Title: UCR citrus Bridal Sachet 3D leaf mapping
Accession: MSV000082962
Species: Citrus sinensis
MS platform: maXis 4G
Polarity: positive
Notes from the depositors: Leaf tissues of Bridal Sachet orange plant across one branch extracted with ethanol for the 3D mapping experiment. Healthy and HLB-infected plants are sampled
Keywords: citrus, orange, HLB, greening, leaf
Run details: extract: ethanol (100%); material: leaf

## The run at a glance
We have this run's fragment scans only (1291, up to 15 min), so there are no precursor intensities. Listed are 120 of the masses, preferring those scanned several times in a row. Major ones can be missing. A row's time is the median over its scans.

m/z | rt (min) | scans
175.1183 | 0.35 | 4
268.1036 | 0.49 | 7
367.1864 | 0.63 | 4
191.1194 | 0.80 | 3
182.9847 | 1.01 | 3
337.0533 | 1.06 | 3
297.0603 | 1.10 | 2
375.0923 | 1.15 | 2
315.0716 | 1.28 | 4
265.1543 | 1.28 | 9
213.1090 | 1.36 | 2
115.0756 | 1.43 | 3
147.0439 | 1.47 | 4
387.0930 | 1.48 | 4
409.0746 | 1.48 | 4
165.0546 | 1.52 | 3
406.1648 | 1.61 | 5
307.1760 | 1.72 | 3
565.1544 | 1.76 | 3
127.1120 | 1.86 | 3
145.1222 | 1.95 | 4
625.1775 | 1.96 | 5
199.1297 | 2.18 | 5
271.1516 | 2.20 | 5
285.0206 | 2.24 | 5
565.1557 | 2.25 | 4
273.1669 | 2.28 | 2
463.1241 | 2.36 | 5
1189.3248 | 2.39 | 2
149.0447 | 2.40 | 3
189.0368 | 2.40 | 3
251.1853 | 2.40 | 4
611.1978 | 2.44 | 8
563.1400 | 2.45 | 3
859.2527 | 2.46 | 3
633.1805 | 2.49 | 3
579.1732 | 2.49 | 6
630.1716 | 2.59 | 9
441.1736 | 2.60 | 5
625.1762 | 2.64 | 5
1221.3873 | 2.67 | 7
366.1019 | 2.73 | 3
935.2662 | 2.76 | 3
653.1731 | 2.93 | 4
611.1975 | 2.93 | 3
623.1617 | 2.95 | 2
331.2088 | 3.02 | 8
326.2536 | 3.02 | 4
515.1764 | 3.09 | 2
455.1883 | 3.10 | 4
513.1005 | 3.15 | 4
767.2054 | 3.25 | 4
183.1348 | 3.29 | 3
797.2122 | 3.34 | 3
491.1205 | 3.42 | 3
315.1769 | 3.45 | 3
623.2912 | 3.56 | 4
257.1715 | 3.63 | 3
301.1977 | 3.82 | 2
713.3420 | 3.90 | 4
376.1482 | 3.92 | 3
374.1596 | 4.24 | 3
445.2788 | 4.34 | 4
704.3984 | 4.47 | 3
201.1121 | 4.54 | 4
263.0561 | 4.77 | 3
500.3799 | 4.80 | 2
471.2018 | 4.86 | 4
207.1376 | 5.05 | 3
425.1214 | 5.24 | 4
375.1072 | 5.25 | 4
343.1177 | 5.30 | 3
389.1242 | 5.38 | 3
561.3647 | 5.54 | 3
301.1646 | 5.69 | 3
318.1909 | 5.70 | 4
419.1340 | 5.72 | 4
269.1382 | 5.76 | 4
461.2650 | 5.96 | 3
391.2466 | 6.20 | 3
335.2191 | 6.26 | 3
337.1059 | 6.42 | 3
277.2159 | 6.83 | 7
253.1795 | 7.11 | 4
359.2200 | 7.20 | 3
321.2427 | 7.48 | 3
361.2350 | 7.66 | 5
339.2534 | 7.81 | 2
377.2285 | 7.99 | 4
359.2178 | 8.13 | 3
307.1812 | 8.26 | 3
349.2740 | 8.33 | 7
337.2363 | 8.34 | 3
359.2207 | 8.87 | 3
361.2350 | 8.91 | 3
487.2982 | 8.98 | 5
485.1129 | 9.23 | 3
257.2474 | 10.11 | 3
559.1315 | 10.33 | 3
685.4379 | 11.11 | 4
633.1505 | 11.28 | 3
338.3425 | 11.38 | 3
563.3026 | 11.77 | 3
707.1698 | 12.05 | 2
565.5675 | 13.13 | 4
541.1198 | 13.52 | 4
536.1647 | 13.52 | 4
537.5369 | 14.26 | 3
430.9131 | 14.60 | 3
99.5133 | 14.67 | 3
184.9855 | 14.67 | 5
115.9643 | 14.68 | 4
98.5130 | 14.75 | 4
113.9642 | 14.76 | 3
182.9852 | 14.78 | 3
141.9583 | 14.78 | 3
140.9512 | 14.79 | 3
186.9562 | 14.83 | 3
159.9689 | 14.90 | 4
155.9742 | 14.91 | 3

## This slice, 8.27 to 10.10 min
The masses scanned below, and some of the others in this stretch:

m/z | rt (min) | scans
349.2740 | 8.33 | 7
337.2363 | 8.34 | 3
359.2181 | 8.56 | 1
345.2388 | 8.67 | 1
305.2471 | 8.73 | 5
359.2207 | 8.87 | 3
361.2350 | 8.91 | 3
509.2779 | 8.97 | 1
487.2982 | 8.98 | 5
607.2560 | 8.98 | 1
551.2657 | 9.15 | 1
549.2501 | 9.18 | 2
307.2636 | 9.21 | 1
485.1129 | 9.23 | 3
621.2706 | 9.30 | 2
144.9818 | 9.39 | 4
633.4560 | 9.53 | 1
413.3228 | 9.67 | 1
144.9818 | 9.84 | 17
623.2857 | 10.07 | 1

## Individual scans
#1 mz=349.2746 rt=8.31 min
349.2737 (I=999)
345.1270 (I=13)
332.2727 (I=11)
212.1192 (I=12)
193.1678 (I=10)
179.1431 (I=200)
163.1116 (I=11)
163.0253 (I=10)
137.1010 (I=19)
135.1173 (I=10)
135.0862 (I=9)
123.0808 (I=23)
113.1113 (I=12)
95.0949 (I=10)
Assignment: Best ion formula, uncertain: C22H37O3+. Estimated probability 0.57.
Peaks: m/z 123.0808 C8H11O+; m/z 135.1173 C10H15+; m/z 163.1116 C11H15O+; m/z 179.1431 C12H19O+; m/z 349.2737 C22H37O3+ precursor

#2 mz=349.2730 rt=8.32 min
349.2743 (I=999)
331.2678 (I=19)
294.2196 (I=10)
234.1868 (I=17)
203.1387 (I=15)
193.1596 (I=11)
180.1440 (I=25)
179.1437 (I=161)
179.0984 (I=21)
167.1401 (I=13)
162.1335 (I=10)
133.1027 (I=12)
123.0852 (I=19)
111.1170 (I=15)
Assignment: Best ion formula, uncertain: C22H37O3+. Estimated probability 0.74.
Peaks: m/z 111.1170 C8H15+; m/z 179.1437 C12H19O+; m/z 193.1596 C13H21O+; m/z 349.2743 C22H37O3+ precursor

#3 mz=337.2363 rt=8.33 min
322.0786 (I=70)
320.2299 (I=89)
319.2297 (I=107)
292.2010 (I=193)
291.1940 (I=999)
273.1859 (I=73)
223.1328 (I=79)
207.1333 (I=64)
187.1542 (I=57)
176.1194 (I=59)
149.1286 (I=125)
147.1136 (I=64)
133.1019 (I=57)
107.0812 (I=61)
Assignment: C20H33O4+; most likely C20H32O4 as [M+H]+. No structure assigned. Estimated probability 0.86.
Peaks: m/z 133.1019 C10H13+; m/z 223.1328 C13H19O3+; m/z 273.1859 C18H25O2+; m/z 291.1940 C18H27O3+ (C2H6O lost)

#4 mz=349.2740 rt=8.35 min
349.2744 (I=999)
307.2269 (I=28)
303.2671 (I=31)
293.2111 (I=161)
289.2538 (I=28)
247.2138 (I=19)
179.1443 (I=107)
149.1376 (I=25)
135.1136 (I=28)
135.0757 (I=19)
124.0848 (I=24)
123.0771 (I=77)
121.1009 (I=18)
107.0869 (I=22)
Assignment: Best ion formula, uncertain: C22H37O3+.

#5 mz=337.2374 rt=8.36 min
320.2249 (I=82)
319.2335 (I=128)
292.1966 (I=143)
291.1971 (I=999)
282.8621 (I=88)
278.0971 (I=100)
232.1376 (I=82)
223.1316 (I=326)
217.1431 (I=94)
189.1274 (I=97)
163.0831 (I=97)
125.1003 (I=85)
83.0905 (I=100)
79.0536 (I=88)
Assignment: Best ion formula, uncertain: C20H33O4+. Estimated probability 0.88.
Peaks: m/z 79.0536 C6H7+; m/z 189.1274 C13H17O+; m/z 217.1431 C11H21O4+; m/z 223.1316 C13H19O3+; m/z 291.1971 C18H27O3+ (C2H6O lost)

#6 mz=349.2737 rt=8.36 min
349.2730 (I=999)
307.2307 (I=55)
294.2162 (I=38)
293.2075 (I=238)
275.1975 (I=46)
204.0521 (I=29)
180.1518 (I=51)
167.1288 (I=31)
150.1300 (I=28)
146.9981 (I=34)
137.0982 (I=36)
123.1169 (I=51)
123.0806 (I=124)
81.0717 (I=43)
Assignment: Best ion formula, uncertain: C22H37O3+. Estimated probability 0.78.
Candidates for C22H36O3 [M+H]+, with the chance of each: tert-butyl 2-(dicyclohexylmethylidene)-3-oxopentanoate, CCC(=O)C(C(=O)OC(C)(C)C)=C(C1CCCCC1)C1CCCCC1 (0.22); CCCCC(C)CC1(CC)C=C(CC)C2(C=C(CC(C)C)C(=O)O2)O1 (0.11); butyl 2-(dicyclohexylmethylidene)-3-oxopentanoate, CCCCOC(=O)C(C(=O)CC)=C(C1CCCCC1)C1CCCCC1 (0.04); not listed (0.63)
Peaks: m/z 123.0806 C8H11O+; m/z 123.1169 C9H15+; m/z 275.1975 C18H27O2+ (C4H10O lost); m/z 293.2075 C18H29O3+ (C4H8 lost); m/z 349.2730 C22H37O3+ precursor

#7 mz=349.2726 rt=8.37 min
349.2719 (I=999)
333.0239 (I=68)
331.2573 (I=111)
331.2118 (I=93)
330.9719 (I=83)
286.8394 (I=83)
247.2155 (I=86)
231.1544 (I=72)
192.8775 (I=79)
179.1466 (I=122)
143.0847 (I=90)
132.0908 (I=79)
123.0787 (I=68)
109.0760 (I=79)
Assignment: Best ion formula, uncertain: C22H37O3+. This scan alone may not settle the call.

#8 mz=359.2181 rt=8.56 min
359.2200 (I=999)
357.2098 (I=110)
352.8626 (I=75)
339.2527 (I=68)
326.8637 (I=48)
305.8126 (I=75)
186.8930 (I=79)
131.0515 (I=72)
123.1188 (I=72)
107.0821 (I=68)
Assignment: Best ion formula, uncertain: C20H32NaO4+. This ion alone may not settle the call.

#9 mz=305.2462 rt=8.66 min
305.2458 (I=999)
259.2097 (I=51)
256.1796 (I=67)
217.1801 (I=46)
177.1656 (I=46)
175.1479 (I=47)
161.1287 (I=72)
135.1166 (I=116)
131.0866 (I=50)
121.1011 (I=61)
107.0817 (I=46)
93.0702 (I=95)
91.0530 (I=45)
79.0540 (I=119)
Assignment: Best ion formula, uncertain: C20H33O2+.

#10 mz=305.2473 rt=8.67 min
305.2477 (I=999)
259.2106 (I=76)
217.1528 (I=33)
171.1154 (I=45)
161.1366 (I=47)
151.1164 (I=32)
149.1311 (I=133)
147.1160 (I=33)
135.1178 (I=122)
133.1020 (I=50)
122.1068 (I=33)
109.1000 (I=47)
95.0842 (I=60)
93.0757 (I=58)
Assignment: The ion is C20H33O2+.

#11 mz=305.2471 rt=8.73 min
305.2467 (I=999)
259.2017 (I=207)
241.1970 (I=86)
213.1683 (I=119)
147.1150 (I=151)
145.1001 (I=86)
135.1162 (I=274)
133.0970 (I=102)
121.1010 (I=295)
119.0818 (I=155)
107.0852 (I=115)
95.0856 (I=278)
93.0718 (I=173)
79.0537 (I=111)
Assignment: The ion is C20H33O2+.

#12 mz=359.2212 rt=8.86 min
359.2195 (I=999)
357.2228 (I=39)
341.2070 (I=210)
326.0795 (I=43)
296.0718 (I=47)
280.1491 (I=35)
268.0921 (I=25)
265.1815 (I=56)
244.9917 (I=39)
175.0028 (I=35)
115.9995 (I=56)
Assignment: C22H31O4+; most likely C22H30O4 as [M+H]+. No structure assigned.

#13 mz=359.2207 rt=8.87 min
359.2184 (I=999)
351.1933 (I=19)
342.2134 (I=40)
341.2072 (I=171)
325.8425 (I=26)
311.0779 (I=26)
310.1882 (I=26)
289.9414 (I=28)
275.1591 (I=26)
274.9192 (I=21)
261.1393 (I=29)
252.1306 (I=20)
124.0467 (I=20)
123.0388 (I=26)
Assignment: Best ion formula, uncertain: C22H31O4+. This scan alone may not settle the call.

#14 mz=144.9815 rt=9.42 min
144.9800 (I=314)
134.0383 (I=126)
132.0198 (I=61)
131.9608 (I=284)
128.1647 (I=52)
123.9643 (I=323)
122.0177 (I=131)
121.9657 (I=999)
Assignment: Reads as inorganic or metal-containing ion. Estimated probability 0.80.

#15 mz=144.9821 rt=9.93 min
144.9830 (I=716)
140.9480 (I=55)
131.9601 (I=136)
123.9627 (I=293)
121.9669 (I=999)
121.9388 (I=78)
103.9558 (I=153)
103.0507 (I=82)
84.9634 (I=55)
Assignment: Reads as inorganic or metal-containing ion. Estimated probability 0.80.

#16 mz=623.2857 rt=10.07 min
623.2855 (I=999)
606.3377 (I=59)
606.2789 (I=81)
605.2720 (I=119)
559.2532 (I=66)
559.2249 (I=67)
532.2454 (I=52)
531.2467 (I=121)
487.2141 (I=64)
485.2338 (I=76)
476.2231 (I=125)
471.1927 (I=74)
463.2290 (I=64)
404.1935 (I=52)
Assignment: Tentative formulas, best first: C36H39N4O6+ 0.14. Mass differences fit H2O to 605.2720.

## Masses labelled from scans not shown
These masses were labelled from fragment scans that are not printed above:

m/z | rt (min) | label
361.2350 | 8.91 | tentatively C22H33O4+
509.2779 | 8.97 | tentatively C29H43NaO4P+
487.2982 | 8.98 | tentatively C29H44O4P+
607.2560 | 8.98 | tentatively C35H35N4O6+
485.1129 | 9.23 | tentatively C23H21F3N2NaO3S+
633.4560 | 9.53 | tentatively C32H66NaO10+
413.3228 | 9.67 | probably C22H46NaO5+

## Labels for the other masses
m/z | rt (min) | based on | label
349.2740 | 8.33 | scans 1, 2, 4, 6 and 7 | tentatively C22H37O3+
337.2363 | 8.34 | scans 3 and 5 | probably C20H32O4 [M+H]+
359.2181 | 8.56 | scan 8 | tentatively C20H32NaO4+
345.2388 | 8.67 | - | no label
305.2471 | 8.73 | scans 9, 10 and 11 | tentatively C20H33O2+
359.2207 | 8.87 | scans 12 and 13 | probably C22H30O4 [M+H]+
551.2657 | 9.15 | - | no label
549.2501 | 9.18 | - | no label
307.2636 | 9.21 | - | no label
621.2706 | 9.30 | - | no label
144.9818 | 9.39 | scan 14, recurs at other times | probably an inorganic or metal-containing ion (perhaps background, or a peak's tail)
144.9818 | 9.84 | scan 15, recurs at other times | probably an inorganic or metal-containing ion (perhaps background, or a peak's tail)
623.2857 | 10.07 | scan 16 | no label